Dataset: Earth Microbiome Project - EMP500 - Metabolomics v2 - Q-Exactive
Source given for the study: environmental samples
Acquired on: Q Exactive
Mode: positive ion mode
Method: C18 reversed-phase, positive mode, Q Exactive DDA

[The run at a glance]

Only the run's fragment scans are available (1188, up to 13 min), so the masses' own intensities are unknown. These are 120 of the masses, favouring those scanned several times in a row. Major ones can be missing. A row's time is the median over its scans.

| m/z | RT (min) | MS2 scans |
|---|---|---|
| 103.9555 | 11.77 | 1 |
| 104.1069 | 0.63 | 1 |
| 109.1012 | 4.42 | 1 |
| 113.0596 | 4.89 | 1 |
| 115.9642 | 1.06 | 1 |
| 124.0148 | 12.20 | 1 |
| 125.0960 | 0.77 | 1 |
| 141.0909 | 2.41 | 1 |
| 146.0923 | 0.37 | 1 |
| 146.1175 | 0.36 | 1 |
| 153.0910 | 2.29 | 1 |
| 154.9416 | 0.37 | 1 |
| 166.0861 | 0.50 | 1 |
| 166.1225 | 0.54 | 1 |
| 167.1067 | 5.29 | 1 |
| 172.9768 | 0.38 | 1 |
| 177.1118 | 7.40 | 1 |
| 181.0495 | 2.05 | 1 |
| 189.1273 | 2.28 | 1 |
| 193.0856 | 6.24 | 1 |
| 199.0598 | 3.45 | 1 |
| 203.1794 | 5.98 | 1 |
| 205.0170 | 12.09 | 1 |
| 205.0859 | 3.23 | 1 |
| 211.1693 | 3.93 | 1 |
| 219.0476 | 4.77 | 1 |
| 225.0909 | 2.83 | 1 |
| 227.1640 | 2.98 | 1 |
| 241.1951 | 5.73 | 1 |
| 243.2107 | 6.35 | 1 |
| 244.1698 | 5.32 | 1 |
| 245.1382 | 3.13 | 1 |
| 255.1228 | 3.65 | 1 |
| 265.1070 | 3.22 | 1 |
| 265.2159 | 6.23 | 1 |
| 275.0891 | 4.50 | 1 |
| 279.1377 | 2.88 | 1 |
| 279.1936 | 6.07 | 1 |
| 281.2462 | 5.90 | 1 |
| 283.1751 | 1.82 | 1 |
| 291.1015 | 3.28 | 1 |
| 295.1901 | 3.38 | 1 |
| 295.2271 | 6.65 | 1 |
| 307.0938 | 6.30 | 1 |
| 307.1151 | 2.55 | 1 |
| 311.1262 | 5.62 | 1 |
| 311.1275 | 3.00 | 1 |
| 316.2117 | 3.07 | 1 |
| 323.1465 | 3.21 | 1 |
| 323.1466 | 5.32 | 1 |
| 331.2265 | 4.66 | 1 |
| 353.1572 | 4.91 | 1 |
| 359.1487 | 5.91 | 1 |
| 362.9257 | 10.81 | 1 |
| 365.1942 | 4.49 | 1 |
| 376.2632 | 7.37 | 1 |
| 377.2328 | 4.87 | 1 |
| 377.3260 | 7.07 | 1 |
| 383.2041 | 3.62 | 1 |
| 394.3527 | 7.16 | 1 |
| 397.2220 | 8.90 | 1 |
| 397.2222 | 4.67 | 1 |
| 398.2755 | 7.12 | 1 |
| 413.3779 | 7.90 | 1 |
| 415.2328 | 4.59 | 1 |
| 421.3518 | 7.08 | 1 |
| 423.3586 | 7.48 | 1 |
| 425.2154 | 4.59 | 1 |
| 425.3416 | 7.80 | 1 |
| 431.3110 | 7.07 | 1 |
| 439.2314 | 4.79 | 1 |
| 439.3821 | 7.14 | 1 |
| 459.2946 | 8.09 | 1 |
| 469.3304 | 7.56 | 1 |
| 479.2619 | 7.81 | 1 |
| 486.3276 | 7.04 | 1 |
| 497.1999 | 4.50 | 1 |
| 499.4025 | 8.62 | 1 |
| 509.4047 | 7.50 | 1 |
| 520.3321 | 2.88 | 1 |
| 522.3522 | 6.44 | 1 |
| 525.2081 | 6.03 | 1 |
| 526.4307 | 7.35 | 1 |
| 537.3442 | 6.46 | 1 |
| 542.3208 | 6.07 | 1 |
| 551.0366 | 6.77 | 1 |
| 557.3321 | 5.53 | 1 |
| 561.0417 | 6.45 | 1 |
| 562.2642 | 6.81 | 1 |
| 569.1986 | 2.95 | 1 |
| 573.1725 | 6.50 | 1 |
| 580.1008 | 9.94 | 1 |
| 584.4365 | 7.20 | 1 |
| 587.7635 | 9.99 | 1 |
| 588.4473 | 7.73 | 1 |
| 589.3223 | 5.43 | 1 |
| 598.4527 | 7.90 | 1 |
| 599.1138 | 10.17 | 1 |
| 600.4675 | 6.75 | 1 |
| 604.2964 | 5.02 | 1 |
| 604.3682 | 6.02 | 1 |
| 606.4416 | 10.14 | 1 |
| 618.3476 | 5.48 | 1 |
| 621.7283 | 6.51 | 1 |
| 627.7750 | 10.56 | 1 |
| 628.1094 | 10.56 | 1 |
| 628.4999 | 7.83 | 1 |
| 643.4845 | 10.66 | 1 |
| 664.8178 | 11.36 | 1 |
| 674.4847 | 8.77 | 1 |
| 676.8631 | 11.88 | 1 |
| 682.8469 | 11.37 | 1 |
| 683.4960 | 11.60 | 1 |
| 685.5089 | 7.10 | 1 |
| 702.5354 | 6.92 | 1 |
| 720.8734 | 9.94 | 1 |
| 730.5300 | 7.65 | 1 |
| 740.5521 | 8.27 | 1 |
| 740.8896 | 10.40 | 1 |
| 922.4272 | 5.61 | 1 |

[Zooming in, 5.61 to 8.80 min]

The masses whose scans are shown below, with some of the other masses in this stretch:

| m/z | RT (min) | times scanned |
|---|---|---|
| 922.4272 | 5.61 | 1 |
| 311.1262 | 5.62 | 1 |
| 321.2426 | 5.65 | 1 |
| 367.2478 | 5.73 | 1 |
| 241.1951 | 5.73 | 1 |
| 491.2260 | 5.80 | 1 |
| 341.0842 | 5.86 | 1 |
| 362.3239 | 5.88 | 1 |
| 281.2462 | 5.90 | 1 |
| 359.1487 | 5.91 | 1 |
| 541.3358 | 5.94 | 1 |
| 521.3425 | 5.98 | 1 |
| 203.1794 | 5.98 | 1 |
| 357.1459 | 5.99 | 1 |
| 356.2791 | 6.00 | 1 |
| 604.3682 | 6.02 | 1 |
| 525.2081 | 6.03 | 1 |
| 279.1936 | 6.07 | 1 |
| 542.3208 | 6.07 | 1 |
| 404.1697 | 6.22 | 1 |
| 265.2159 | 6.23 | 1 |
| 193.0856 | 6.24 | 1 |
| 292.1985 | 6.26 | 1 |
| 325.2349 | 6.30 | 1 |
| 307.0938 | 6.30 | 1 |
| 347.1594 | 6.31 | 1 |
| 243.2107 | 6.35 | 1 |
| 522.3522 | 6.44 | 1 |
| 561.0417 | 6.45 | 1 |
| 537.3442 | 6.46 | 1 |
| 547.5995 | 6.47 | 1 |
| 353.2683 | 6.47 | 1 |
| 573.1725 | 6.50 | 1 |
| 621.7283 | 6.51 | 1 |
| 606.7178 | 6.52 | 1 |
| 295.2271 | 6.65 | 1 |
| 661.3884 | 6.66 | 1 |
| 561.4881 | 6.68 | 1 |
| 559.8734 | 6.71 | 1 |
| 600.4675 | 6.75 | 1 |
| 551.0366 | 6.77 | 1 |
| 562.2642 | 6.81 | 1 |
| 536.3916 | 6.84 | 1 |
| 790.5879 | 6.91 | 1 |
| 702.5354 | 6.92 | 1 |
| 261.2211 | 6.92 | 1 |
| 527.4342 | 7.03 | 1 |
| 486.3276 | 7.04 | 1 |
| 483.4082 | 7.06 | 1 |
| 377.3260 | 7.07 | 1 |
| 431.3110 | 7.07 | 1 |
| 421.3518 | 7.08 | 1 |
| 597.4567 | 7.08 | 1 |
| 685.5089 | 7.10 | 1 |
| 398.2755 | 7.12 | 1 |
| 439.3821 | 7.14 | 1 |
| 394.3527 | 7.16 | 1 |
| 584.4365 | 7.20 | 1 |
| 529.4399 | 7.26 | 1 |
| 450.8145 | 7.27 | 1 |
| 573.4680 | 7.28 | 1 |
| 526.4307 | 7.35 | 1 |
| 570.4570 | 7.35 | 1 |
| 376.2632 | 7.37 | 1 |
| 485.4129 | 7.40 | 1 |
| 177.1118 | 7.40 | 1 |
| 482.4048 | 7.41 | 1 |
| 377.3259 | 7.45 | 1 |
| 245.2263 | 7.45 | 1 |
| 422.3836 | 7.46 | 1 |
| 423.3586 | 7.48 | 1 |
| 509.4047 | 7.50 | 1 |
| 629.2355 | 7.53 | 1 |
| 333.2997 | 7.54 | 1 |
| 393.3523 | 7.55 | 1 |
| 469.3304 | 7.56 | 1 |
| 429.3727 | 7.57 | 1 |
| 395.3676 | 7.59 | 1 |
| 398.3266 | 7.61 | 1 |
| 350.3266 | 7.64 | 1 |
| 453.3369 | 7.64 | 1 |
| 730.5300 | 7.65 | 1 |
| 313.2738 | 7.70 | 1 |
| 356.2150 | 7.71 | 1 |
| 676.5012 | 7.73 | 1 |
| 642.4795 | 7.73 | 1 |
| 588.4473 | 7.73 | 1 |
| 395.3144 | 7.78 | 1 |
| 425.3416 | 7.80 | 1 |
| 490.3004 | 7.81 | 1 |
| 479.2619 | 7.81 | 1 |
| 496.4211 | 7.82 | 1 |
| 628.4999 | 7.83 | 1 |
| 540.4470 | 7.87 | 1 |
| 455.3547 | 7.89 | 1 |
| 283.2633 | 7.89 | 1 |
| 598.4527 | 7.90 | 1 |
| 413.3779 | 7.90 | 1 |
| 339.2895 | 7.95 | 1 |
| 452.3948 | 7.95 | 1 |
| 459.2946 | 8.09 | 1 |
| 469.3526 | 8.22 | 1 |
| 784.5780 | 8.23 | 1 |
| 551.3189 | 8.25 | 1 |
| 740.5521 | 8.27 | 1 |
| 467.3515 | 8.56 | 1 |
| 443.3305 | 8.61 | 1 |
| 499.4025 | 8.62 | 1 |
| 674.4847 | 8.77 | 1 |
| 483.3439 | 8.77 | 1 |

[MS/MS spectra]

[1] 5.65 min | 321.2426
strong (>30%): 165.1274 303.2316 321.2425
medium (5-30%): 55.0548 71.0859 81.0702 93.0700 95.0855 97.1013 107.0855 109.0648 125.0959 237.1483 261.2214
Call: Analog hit: 8-hydroxy-8-(3-octyloxiran-2-yl)octanoic acid | CCCCCCCCC1OC1C(O)CCCCCCC(=O)O | [M+H-2H2O]+ | delta +42.0106 | +C2H2O. That gives C20H33O3+. The scaffold is a hypothesis.
Fragment ions: 321.2425: precursor; 303.2316: C20H31O2+ loss of H2O; 261.2214: C18H29O+ loss of C2H4O2; 237.1483: C14H21O3+ loss of C6H12; 165.1274: C11H17O+; 125.0959: C8H13O+; 109.0648: C7H9O+; 107.0855: C8H11+; 97.1013: C7H13+; 95.0855: C7H11+; 93.0700: C7H9+; 81.0702: C6H9+; 71.0859: C5H11+; 55.0548: C4H7+

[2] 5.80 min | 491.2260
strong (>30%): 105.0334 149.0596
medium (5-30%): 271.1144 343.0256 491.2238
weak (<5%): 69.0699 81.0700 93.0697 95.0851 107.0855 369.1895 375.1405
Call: Ion C24H36NaO9+, likely [M+Na]+ of C24H36O9; structure open.
Fragment ions: 491.2238: precursor; 271.1144: C11H20NaO6+; 149.0596: C9H9O2+; 105.0334: C7H5O+

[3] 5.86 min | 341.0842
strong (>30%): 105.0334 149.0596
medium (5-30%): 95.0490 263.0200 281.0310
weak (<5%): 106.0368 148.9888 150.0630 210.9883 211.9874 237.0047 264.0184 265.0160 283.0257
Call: Best ion formula, uncertain: C19H17O4S+.
Structure candidates for C19H16O4S [M+H]+, most likely first: 0.10 2-naphthalen-2-ylsulfonyl-2-phenyl-1,3-dioxolane, O=S(=O)(c1ccc2ccccc2c1)C1(c2ccccc2)OCCO1; 0.10 3-(benzenesulfonyl)-3-(furan-2-yl)-1-phenylpropan-1-one, O=C(CC(c1ccco1)S(=O)(=O)c1ccccc1)c1ccccc1; 0.80 not listed
Fragment ions: 149.0596: C9H9O2+; 105.0334: C7H5O+; 95.0490: C6H7O+

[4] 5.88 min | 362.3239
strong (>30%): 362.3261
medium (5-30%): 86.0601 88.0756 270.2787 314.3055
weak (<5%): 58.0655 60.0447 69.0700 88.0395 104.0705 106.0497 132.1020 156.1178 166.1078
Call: By mass alone: 132.1020 C6H14NO2+, 106.0497 C3H8NO3+, 104.0705 C4H10NO2+, 88.0756 C4H10NO+, 88.0395 C3H6NO2+, 86.0601 C4H8NO+, 69.0700 C5H9+, 60.0447 C2H6NO+, 58.0655 C3H8N+.

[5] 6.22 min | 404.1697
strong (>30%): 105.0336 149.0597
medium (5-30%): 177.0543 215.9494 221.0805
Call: Ion C21H26NO7+, likely [M+NH4]+ of C21H22O7; structure open.
Structure candidates for C21H22O7 [M+NH4]+, most likely first: 0.44 O=C(OCCOCCOCCOC(=O)c1ccccc1)C(=O)c1ccccc1; 0.08 CC(OC(=O)c1ccccc1)C(=O)OCCOCCOC(=O)c1ccccc1 (in silico); 0.48 not listed
Fragment ions: 221.0805: C12H13O4+; 177.0543: C10H9O3+; 149.0597: C9H9O2+; 105.0336: C7H5O+

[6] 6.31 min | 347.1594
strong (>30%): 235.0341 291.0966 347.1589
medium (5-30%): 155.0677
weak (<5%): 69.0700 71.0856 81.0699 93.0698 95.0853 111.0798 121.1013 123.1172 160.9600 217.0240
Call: Ion C14H29NaO6P+, likely [M+Na]+ of C14H29O6P; structure open.
Structure candidates for C14H29O6P [M+Na]+, most likely first: 0.17 CCCCOC(=O)COP(=O)(OCCCC)OCCCC (in silico); 0.83 not listed
Fragment ions: 347.1589: precursor; 291.0966: C10H21NaO6P+ loss of C4H8; 235.0341: C6H13NaO6P+; 217.0240: C6H11NaO5P+; 160.9600: C2H3NaO5P+; 155.0677: C6H12NaO3+; 95.0853: C7H11+

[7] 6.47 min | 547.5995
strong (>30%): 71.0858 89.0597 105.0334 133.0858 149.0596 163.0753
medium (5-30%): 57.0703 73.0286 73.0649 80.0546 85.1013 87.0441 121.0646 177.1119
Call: By mass alone: 133.0858 C6H13O3+, 121.0646 C8H9O+, 89.0597 C4H9O2+, 87.0441 C4H7O2+, 85.1013 C6H13+, 73.0649 C4H9O+, 73.0286 C3H5O2+, 71.0858 C5H11+, 57.0703 C4H9+. Commonly read as 133.0858 (polyethylene glycol unit), 89.0597 (polyethylene glycol unit), though other structures fit.

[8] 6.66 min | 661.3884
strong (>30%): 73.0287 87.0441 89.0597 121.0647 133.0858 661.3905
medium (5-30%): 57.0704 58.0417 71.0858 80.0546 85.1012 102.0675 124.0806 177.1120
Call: By mass alone: 133.0858 C6H13O3+, 121.0647 C8H9O+, 89.0597 C4H9O2+, 87.0441 C4H7O2+, 85.1012 C6H13+, 73.0287 C3H5O2+, 71.0858 C5H11+, 57.0704 C4H9+. Commonly read as 133.0858 (polyethylene glycol unit), 89.0597 (polyethylene glycol unit), though other structures fit.

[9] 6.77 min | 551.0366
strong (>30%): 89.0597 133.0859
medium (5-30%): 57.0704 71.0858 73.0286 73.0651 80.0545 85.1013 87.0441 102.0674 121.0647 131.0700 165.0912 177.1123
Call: By mass alone: 165.0912 C10H13O2+, 133.0859 C6H13O3+, 131.0700 C6H11O3+, 121.0647 C8H9O+, 89.0597 C4H9O2+, 87.0441 C4H7O2+, 85.1013 C6H13+, 73.0651 C4H9O+, 73.0286 C3H5O2+, 71.0858 C5H11+, 57.0704 C4H9+. Commonly read as 133.0859 (polyethylene glycol unit), 89.0597 (polyethylene glycol unit), though other structures fit. Candidate ion formulas, none certain: C19H20ClN2O13S+ 0.18.

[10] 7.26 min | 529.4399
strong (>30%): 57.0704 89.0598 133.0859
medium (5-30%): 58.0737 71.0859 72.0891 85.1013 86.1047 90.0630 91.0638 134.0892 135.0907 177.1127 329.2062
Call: By mass alone: 133.0859 C6H13O3+, 89.0598 C4H9O2+, 85.1013 C6H13+, 71.0859 C5H11+, 57.0704 C4H9+. Commonly read as 133.0859 (polyethylene glycol unit), 89.0598 (polyethylene glycol unit), though other structures fit.

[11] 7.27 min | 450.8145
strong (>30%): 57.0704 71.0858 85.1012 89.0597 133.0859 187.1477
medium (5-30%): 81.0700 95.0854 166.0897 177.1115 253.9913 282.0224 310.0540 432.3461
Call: By mass alone: 133.0859 C6H13O3+, 95.0854 C7H11+, 89.0597 C4H9O2+, 85.1012 C6H13+, 81.0700 C6H9+, 71.0858 C5H11+, 57.0704 C4H9+. Commonly read as 133.0859 (polyethylene glycol unit), 89.0597 (polyethylene glycol unit), though other structures fit.

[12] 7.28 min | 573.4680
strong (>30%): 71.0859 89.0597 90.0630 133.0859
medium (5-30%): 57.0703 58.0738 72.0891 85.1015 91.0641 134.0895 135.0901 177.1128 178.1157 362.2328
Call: By mass alone: 133.0859 C6H13O3+, 89.0597 C4H9O2+, 85.1015 C6H13+, 71.0859 C5H11+, 57.0703 C4H9+. Commonly read as 133.0859 (polyethylene glycol unit), 89.0597 (polyethylene glycol unit), though other structures fit.

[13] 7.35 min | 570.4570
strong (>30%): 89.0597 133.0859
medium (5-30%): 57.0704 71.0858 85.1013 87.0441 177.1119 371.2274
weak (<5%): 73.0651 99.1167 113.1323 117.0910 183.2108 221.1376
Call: [M+NH4]+ of C29H60O9; a weak lead is CCCCCCCCCCCCCOCCOCCOCCOCCOCCOCCOCCOCCO or something close to it. Class: Organooxygen compounds.
Structure candidates for C29H60O9 [M+NH4]+, most likely first: 0.41 CCCCCCCCCCCCCOCCOCCOCCOCCOCCOCCOCCOCCO; 0.10 CC(C)CCCCCCCCCCOCCOCCOCCOCCOCCOCCOCCOCCO; 0.49 not listed
Fragment ions: 371.2274: C16H35O9+; 177.1119: C8H17O4+; 133.0859: C6H13O3+; 89.0597: C4H9O2+; 87.0441: C4H7O2+; 85.1013: C6H13+; 73.0651: C4H9O+; 71.0858: C5H11+; 57.0704: C4H9+

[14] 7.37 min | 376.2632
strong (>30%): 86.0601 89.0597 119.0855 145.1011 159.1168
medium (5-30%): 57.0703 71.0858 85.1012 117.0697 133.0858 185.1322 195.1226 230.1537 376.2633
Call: By mass alone: 159.1168 C12H15+, 145.1011 C11H13+, 133.0858 C6H13O3+, 119.0855 C9H11+, 117.0697 C9H9+, 89.0597 C4H9O2+, 86.0601 C4H8NO+, 85.1012 C6H13+, 71.0858 C5H11+, 57.0703 C4H9+. Commonly read as 133.0858 (polyethylene glycol unit), 89.0597 (polyethylene glycol unit), though other structures fit.

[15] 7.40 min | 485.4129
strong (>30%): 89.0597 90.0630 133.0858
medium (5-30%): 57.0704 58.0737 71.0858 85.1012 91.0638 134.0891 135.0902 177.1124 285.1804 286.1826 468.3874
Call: By mass alone: 133.0858 C6H13O3+, 89.0597 C4H9O2+, 85.1012 C6H13+, 71.0858 C5H11+, 57.0704 C4H9+. Commonly read as 133.0858 (polyethylene glycol unit), 89.0597 (polyethylene glycol unit), though other structures fit.

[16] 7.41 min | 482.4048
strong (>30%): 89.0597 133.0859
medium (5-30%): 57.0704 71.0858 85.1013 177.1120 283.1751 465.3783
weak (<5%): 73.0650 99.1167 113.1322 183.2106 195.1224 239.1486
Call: Ion C25H56NO7+, likely [M+NH4]+ of C25H52O7; structure open.
Structure candidates for C25H52O7 [M+NH4]+, most likely first: 0.28 CCCCCCCCCCCCCOCCOCCOCCOCCOCCOCCO; 0.06 CCCCCCCCCCCC(C)OCCOCCOCCOCCOCCOCCO (in silico); 0.66 not listed
Fragment ions: 465.3783: C25H53O7+ loss of NH3; 283.1751: C12H27O7+; 85.1013: C6H13+; 71.0858: C5H11+; 57.0704: C4H9+

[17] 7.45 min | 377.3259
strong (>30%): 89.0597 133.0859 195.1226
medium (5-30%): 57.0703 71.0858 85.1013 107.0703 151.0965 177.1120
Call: [M+H]+ of C21H44O5; a weak lead is 2-[2-[2-(2-tridecoxyethoxy)ethoxy]ethoxy]ethanol, CCCCCCCCCCCCCOCCOCCOCCOCCO or something close to it.
Fragment ions: 195.1226: C8H19O5+; 151.0965: C6H15O4+; 107.0703: C4H11O3+; 85.1013: C6H13+; 71.0858: C5H11+; 57.0703: C4H9+

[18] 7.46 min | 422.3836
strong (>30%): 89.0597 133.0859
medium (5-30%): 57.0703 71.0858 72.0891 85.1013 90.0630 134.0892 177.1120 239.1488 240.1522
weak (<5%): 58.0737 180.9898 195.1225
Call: [M+NH4]+ of C23H48O5; a weak lead is 2-[2-[2-(2-pentadecoxyethoxy)ethoxy]ethoxy]ethanol, CCCCCCCCCCCCCCCOCCOCCOCCOCCO or something close to it.
Fragment ions: 195.1225: C8H19O5+; 85.1013: C6H13+; 71.0858: C5H11+; 57.0703: C4H9+

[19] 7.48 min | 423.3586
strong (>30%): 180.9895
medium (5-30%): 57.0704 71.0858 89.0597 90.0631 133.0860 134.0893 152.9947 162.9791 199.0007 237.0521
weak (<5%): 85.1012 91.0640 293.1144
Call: Best ion formula, uncertain: C23H49O6+. The selected precursor is its M+2 isotope peak.

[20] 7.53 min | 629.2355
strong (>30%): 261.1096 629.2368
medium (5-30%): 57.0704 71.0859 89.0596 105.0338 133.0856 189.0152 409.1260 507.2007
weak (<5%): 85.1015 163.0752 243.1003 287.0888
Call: Ion C34H38NaO10+, likely [M+Na]+ of C34H38O10; structure open.
Fragment ions: 629.2368: precursor; 507.2007: C29H31O8+; 409.1260: C21H22NaO7+; 261.1096: C13H18NaO4+; 189.0152: C8H6NaO4+; 163.0752: C10H11O2+; 105.0338: C7H5O+; 71.0859: C5H11+; 57.0704: C4H9+

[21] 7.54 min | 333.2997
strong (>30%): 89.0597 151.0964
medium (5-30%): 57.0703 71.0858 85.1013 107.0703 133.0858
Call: [M+H]+ of C19H40O4; a weak lead is 2-[2-(2-tridecoxyethoxy)ethoxy]ethanol, CCCCCCCCCCCCCOCCOCCOCCO or something close to it.
Fragment ions: 151.0964: C6H15O4+; 107.0703: C4H11O3+; 85.1013: C6H13+; 71.0858: C5H11+; 57.0703: C4H9+

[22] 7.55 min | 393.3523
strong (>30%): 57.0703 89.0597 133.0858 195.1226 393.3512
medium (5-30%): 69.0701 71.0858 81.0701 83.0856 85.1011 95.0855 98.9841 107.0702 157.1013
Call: Best ion formula, uncertain: C29H45+. This scan alone may not settle the call. Some main peaks are unassigned, so the spectrum may be mixed.

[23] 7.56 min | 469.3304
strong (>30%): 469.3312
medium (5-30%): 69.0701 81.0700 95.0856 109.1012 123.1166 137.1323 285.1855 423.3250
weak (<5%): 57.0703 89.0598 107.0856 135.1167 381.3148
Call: Best ion formula, uncertain: C30H45O4+. This scan alone may not settle the call.
Fragment ions: 469.3312: precursor; 423.3250: C29H43O2+ loss of CH2O2; 381.3148: C27H41O+ loss of C3H4O3; 285.1855: C19H25O2+; 137.1323: C10H17+; 135.1167: C10H15+; 123.1166: C9H15+; 109.1012: C8H13+; 107.0856: C8H11+; 95.0856: C7H11+; 81.0700: C6H9+; 69.0701: C5H9+; 57.0703: C4H9+

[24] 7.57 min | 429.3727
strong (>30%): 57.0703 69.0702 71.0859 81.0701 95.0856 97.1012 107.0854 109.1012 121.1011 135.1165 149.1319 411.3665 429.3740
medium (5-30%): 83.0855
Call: [M+H]+ of C29H48O2; a weak lead is CCC(CCC(C)C1CCC2C3C(=O)C=C4CC(O)CCC4(C)C3CCC12C)C(C)C or something close to it. Class: Steroids and steroid derivatives.
Structure candidates for C29H48O2 [M+H]+, most likely first: 0.28 CCC(CCC(C)C1CCC2C3C(=O)C=C4CC(O)CCC4(C)C3CCC12C)C(C)C; 0.08 Stigmastane-3,6-dione, CCC(CCC(C)C1CCC2C3CC(=O)C4CC(=O)CCC4(C)C3CCC12C)C(C)C; 0.04 CCC(CCC(C)C1CCC2C3C(C=O)=C4CC(O)CCC4(C)C3CCC12C)C(C)C; 0.03 CCC(CCC(C)C1CCC2C3C(=O)C(=O)C4CCCCC4(C)C3CCC12C)C(C)C; 0.57 not listed
Fragment ions: 429.3740: precursor; 149.1319: C11H17+; 135.1165: C10H15+; 121.1011: C9H13+; 109.1012: C8H13+; 107.0854: C8H11+; 97.1012: C7H13+; 95.0856: C7H11+; 83.0855: C6H11+; 81.0701: C6H9+; 71.0859: C5H11+; 69.0702: C5H9+; 57.0703: C4H9+

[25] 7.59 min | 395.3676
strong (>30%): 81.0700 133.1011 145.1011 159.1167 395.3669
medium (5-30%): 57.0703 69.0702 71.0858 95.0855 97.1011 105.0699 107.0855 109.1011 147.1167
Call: Ion C29H47+, likely [M+H-2H2O]+ of C29H50O2; structure open. Class: Steroids and steroid derivatives.
Fragment ions: 395.3669: precursor; 159.1167: C12H15+; 147.1167: C11H15+; 145.1011: C11H13+; 133.1011: C10H13+; 109.1011: C8H13+; 107.0855: C8H11+; 105.0699: C8H9+; 97.1011: C7H13+; 95.0855: C7H11+; 81.0700: C6H9+; 71.0858: C5H11+; 69.0702: C5H9+; 57.0703: C4H9+

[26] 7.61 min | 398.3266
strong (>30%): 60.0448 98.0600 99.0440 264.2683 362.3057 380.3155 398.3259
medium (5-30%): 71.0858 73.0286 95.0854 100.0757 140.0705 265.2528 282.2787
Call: Best ion formula, uncertain: C23H44NO4+.
Fragment ions: 398.3259: precursor; 380.3155: C23H42NO3+ loss of H2O; 362.3057: C23H40NO2+ loss of 2 H2O; 282.2787: C18H36NO+; 265.2528: C18H33O+; 264.2683: C18H34N+; 140.0705: C7H10NO2+; 100.0757: C5H10NO+; 99.0440: C5H7O2+; 98.0600: C5H8NO+; 95.0854: C7H11+; 73.0286: C3H5O2+; 71.0858: C5H11+; 60.0448: C2H6NO+

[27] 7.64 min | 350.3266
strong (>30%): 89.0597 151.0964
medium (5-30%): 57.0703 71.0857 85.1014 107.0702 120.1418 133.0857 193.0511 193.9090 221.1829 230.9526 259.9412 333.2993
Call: [M+NH4]+ of C19H40O4; a weak lead is 2-[2-(2-tridecoxyethoxy)ethoxy]ethanol, CCCCCCCCCCCCCOCCOCCOCCO or something close to it.
Fragment ions: 333.2993: C19H41O4+ loss of NH3; 151.0964: C6H15O4+; 107.0702: C4H11O3+; 85.1014: C6H13+; 71.0857: C5H11+; 57.0703: C4H9+

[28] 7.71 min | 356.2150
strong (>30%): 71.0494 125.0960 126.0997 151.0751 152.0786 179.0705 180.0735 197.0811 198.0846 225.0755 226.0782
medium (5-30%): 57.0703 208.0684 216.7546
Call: Best ion formula, uncertain: C19H31O6+. The selected precursor is its M+1 isotope peak.

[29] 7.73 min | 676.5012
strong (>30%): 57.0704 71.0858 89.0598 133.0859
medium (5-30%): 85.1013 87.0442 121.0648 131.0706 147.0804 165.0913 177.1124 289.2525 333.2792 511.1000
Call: [M+NH4]+ of C36H66O10; a weak lead is CCCCCCCCCCCCc1ccc(OCCOCCOCCOCCOCCOCCOCCOCCOCCO)cc1 or something close to it.
Structure candidates for C36H66O10 [M+NH4]+, most likely first: 0.31 CCCCCCCCCCCCc1ccc(OCCOCCOCCOCCOCCOCCOCCOCCOCCO)cc1; 0.69 not listed
Fragment ions: 333.2792: C22H37O2+; 289.2525: C20H33O+; 165.0913: C10H13O2+; 147.0804: C10H11O+; 131.0706: C6H11O3+; 121.0648: C8H9O+; 87.0442: C4H7O2+; 85.1013: C6H13+; 71.0858: C5H11+; 57.0704: C4H9+

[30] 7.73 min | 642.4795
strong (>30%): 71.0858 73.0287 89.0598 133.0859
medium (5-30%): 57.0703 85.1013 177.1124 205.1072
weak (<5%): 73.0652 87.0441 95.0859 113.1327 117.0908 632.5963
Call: Ion C32H68NO11+, likely [M+NH4]+ of C32H64O11; structure open.
Structure candidates for C32H64O11 [M+NH4]+, most likely first: 0.15 CCCCCCCCCCCCCOCCOCCOCCOCCOCCOCCOCCOCCOCCOC=O (in silico); 0.05 CCCCCCCCCCCCCOCCOCCOCCOCCOCCOCCOCCOCCOCCC(=O)O; 0.80 not listed
Fragment ions: 205.1072: C9H17O5+; 177.1124: C8H17O4+; 133.0859: C6H13O3+; 117.0908: C6H13O2+; 95.0859: C7H11+; 89.0598: C4H9O2+; 87.0441: C4H7O2+; 85.1013: C6H13+; 73.0652: C4H9O+; 73.0287: C3H5O2+; 71.0858: C5H11+; 57.0703: C4H9+

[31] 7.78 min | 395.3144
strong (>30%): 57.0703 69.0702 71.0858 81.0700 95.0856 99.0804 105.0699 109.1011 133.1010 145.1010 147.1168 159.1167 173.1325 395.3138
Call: Level 3: related to the [M+H]+ ion of Methyl Deoxycholate, COC(=O)CCC(C)C1CCC2C3CCC4CC(O)CCC4(C)C3CC(O)C12C, with -C (-12.0000 Da). Formula C24H42O4, [M+H]+. The scaffold is a hypothesis.
Fragment ions: 395.3138: precursor; 173.1325: C13H17+; 159.1167: C12H15+; 147.1168: C11H15+; 145.1010: C11H13+; 133.1010: C10H13+; 109.1011: C8H13+; 105.0699: C8H9+; 99.0804: C6H11O+; 95.0856: C7H11+; 81.0700: C6H9+; 71.0858: C5H11+; 69.0702: C5H9+; 57.0703: C4H9+

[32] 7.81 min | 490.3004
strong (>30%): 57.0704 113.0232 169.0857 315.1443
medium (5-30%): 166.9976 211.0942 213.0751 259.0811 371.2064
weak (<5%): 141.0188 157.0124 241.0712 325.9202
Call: Ion C24H44NO9+, likely [M+NH4]+ of C24H40O9; structure open.
Structure candidates for C24H40O9 [M+NH4]+, most likely first: 0.10 tetrakis(2-methylpropyl) oxolane-2,3,4,5-tetracarboxylate, CC(C)COC(=O)C1OC(C(=O)OCC(C)C)C(C(=O)OCC(C)C)C1C(=O)OCC(C)C; 0.08 tetrabutyl oxolane-2,3,4,5-tetracarboxylate, CCCCOC(=O)C1OC(C(=O)OCCCC)C(C(=O)OCCCC)C1C(=O)OCCCC; 0.82 not listed
Fragment ions: 371.2064: C19H31O7+; 315.1443: C15H23O7+; 259.0811: C11H15O7+; 241.0712: C11H13O6+; 213.0751: C10H13O5+; 169.0857: C9H13O3+; 157.0124: C6H5O5+; 141.0188: C6H5O4+; 113.0232: C5H5O3+; 57.0704: C4H9+

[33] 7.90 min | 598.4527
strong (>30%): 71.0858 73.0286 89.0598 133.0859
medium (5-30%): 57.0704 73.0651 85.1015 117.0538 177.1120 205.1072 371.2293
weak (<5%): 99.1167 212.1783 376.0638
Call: Ion C30H64NO10+, likely [M+NH4]+ of C30H60O10; structure open. Class: Carboxylic acids and derivatives.
Structure candidates for C30H60O10 [M+NH4]+, most likely first: 0.18 CCCCCCCCCCCCCOCCOCCOCCOCCOCCOCCOCCOCCOC=O (in silico); 0.04 CCCCCCCCCCCCCOCCOCCOCCOCCOCCOCCOCCOCCC(=O)O; 0.78 not listed
Fragment ions: 205.1072: C9H17O5+; 177.1120: C8H17O4+; 133.0859: C6H13O3+; 117.0538: C5H9O3+; 99.1167: C7H15+; 89.0598: C4H9O2+; 85.1015: C6H13+; 73.0651: C4H9O+; 73.0286: C3H5O2+; 71.0858: C5H11+; 57.0704: C4H9+

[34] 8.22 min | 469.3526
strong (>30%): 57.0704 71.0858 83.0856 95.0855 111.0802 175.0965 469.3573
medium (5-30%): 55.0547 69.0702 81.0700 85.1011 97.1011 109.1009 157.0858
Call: Best ion formula, uncertain: C27H49O6+.
Fragment ions: 469.3573: precursor; 175.0965: C8H15O4+; 157.0858: C8H13O3+; 111.0802: C7H11O+; 109.1009: C8H13+; 97.1011: C7H13+; 95.0855: C7H11+; 85.1011: C6H13+; 83.0856: C6H11+; 81.0700: C6H9+; 71.0858: C5H11+; 69.0702: C5H9+; 57.0704: C4H9+; 55.0547: C4H7+

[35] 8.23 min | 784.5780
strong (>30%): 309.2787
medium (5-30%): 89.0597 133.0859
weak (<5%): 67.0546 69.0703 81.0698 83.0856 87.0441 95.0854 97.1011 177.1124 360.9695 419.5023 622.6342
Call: Ion C40H82NO13+, likely [M+NH4]+ of C40H78O13; structure open.
Structure candidates for C40H78O13 [M+NH4]+, most likely first: 0.20 CCCCCCCCC=CCCCCCCCC(=O)OCCOCCOCCOCCOCCOCCOCCOCCOCCOCCOCCO (in silico); 0.80 not listed
Fragment ions: 309.2787: C20H37O2+; 133.0859: C6H13O3+; 89.0597: C4H9O2+

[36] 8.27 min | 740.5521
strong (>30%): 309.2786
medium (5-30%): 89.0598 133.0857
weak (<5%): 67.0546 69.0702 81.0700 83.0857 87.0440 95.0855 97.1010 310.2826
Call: Ion C38H78NO12+, likely [M+NH4]+ of C38H74O12; structure open.
Structure candidates for C38H74O12 [M+NH4]+, most likely first: 0.22 CCCCCCCCC=CCCCCCCCC(=O)OCCOCCOCCOCCOCCOCCOCCOCCOCCOCCO (in silico); 0.78 not listed
Fragment ions: 309.2786: C20H37O2+; 133.0857: C6H13O3+; 95.0855: C7H11+; 89.0598: C4H9O2+

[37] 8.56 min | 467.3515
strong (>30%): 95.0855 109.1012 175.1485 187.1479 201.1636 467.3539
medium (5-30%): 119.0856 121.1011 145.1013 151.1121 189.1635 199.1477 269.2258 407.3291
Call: Level 3: related to the [M+H-H2O]+ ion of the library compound, CC(=CCCC(C)C1CCC2(C)C3=CCC4C(C)(C)C(=O)CCC4(C)C3CCC12C)C(=O)O, with +CH2O (+30.0106 Da). That gives C31H47O3+. The formula is firmer than the structure.
Fragment ions: 467.3539: precursor; 201.1636: C15H21+; 189.1635: C14H21+; 187.1479: C14H19+; 175.1485: C13H19+; 151.1121: C10H15O+; 145.1013: C11H13+; 121.1011: C9H13+; 119.0856: C9H11+; 109.1012: C8H13+; 95.0855: C7H11+

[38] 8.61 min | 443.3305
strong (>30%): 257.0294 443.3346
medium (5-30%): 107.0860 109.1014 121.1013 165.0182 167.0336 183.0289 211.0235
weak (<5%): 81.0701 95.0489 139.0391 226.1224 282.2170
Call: By mass alone: 139.0391 C7H7O3+, 121.1013 C9H13+, 109.1014 C8H13+, 107.0860 C8H11+, 95.0489 C6H7O+, 81.0701 C6H9+.

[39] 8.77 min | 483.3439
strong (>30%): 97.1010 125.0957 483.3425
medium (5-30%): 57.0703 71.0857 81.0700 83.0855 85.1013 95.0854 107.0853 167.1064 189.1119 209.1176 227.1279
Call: Ion formula C29H48NaO4+; adduct and structure open. This ion alone may not settle the call.
Fragment ions: 483.3425: precursor; 227.1279: C12H19O4+; 209.1176: C12H17O3+; 189.1119: C9H17O4+; 167.1064: C10H15O2+; 125.0957: C8H13O+; 107.0853: C8H11+; 97.1010: C7H13+; 95.0854: C7H11+; 85.1013: C6H13+; 83.0855: C6H11+; 81.0700: C6H9+; 71.0857: C5H11+; 57.0703: C4H9+

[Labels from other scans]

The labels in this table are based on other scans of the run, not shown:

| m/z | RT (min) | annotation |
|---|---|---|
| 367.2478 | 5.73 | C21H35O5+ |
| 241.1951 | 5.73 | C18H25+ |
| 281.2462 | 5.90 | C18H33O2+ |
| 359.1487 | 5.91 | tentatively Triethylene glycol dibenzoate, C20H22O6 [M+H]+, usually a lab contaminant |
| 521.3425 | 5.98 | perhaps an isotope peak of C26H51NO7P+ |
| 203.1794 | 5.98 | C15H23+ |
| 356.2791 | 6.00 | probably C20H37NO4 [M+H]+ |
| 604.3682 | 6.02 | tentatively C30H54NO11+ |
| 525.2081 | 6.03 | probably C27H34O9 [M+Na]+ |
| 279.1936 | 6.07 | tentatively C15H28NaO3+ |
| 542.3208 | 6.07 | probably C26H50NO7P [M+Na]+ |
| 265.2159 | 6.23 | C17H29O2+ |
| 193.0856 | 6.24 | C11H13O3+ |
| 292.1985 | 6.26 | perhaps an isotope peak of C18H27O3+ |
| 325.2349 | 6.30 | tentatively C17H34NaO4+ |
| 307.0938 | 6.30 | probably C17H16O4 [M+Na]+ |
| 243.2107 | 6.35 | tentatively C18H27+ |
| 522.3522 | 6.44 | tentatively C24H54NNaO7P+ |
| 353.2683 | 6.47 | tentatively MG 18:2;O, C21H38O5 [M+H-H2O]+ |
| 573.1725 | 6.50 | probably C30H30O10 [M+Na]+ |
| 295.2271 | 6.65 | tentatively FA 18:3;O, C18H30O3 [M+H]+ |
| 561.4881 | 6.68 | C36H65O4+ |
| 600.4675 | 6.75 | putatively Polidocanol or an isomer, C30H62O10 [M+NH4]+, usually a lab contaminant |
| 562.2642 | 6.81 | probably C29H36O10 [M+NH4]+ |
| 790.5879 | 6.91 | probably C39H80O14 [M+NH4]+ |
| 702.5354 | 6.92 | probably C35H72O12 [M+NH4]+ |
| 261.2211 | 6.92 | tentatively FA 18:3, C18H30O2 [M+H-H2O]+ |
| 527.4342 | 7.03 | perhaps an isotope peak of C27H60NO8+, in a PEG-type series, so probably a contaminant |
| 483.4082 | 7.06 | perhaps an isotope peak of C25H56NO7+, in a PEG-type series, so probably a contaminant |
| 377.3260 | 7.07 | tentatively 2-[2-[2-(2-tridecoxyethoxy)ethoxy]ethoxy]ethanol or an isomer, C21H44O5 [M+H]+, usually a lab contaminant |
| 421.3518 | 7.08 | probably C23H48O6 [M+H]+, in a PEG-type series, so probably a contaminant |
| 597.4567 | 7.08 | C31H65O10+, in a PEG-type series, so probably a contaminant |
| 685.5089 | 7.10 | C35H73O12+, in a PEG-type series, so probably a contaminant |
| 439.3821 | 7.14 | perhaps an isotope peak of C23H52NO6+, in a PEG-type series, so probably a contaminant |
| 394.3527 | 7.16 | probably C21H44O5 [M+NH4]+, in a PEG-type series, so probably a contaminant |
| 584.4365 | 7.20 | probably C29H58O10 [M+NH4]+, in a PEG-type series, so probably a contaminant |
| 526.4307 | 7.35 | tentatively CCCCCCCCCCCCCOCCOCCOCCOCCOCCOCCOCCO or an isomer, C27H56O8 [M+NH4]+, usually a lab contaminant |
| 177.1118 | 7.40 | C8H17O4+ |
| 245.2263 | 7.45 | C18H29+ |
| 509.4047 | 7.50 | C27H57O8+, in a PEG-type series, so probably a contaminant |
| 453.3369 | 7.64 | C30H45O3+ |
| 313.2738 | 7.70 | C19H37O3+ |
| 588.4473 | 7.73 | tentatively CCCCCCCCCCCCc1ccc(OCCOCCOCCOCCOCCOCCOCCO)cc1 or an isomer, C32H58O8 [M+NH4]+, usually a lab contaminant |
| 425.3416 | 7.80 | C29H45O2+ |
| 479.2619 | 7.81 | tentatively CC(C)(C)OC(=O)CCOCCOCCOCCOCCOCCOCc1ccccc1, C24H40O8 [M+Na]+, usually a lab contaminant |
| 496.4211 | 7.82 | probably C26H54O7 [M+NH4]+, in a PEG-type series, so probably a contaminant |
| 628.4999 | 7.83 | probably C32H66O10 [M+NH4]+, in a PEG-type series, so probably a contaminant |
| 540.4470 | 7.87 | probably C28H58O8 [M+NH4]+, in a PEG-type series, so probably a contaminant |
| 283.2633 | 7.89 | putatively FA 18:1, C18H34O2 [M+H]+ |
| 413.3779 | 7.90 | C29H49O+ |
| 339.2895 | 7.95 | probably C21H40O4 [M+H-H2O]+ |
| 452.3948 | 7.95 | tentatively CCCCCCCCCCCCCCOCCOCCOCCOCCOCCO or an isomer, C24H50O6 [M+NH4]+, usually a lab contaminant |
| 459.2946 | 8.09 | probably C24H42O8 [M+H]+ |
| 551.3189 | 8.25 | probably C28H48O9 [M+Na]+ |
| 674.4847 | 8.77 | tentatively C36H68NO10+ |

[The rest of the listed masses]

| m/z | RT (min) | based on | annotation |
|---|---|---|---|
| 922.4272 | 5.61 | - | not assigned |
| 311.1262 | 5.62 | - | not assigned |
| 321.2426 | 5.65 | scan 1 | C20H33O3+ |
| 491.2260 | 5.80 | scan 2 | probably C24H36O9 [M+Na]+ |
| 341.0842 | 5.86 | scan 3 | tentatively C19H17O4S+ |
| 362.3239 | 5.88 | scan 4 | not assigned |
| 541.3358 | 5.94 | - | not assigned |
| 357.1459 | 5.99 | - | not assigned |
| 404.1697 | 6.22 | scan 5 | probably C21H22O7 [M+NH4]+ |
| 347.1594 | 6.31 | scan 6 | probably C14H29O6P [M+Na]+ |
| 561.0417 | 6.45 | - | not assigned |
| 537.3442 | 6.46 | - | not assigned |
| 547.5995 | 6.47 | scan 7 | not assigned |
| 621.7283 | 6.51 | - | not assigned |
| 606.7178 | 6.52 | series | likely an ethoxylated polymer, one of a series 44.026 Da apart in neutral mass |
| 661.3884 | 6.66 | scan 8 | not assigned |
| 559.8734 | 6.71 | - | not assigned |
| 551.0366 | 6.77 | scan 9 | not assigned |
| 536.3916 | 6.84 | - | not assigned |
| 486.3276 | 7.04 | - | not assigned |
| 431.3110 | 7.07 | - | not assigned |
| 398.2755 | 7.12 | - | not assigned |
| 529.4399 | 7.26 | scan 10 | not assigned |
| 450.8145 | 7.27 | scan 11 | not assigned |
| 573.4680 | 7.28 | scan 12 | not assigned |
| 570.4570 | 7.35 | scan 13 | tentatively CCCCCCCCCCCCCOCCOCCOCCOCCOCCOCCOCCOCCO or an isomer, C29H60O9 [M+NH4]+, usually a lab contaminant |
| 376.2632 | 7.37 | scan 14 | not assigned |
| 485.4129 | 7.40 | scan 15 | not assigned |
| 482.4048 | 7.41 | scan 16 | probably C25H52O7 [M+NH4]+, in a PEG-type series, so probably a contaminant |
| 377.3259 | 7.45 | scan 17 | tentatively 2-[2-[2-(2-tridecoxyethoxy)ethoxy]ethoxy]ethanol or an isomer, C21H44O5 [M+H]+, usually a lab contaminant |
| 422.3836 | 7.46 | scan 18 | tentatively 2-[2-[2-(2-pentadecoxyethoxy)ethoxy]ethoxy]ethanol or an isomer, C23H48O5 [M+NH4]+, usually a lab contaminant |
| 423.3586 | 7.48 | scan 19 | perhaps an isotope peak of C23H49O6+ |
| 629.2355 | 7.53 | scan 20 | probably C34H38O10 [M+Na]+ |
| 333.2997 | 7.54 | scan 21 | tentatively 2-[2-(2-tridecoxyethoxy)ethoxy]ethanol or an isomer, C19H40O4 [M+H]+, usually a lab contaminant |
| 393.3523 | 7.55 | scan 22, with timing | probably [M+H-2H2O]+ of the molecule that gives 429.3727 (C29H48O2) |
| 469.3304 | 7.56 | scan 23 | tentatively C30H45O4+ |
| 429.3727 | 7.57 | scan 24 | tentatively CCC(CCC(C)C1CCC2C3C(=O)C=C4CC(O)CCC4(C)C3CCC12C)C(C)C or an isomer, C29H48O2 [M+H]+ |
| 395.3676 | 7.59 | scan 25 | probably C29H50O2 [M+H-2H2O]+ |
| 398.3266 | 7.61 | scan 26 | tentatively C23H44NO4+ |
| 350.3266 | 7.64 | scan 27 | tentatively 2-[2-(2-tridecoxyethoxy)ethoxy]ethanol or an isomer, C19H40O4 [M+NH4]+, usually a lab contaminant |
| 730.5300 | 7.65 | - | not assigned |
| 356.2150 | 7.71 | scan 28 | perhaps an isotope peak of C19H31O6+ |
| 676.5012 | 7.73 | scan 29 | tentatively CCCCCCCCCCCCc1ccc(OCCOCCOCCOCCOCCOCCOCCOCCOCCO)cc1 or an isomer, C36H66O10 [M+NH4]+, usually a lab contaminant |
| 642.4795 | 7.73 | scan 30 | probably C32H64O11 [M+NH4]+, in a PEG-type series, so probably a contaminant |
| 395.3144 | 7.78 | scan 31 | probably C24H42O4 [M+H]+ |
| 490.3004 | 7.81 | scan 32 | probably C24H40O9 [M+NH4]+ |
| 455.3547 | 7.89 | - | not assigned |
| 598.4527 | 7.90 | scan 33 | probably C30H60O10 [M+NH4]+, in a PEG-type series, so probably a contaminant |
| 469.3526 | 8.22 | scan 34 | tentatively C27H49O6+ |
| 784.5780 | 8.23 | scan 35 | probably C40H78O13 [M+NH4]+ |
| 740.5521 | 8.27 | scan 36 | probably C38H74O12 [M+NH4]+ |
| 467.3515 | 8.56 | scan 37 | C31H47O3+ |
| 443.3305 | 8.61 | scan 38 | not assigned |
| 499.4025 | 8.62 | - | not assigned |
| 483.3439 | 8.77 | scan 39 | probably C29H48NaO4+ |

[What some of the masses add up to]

- At 7.57 min, 2 masses probably come from one molecule, tentatively CCC(CCC(C)C1CCC2C3C(=O)C=C4CC(O)CCC4(C)C3CCC12C)C(C)C or an isomer (C29H48O2): 429.3727 [M+H]+ and 393.3523 [M+H-2H2O]+.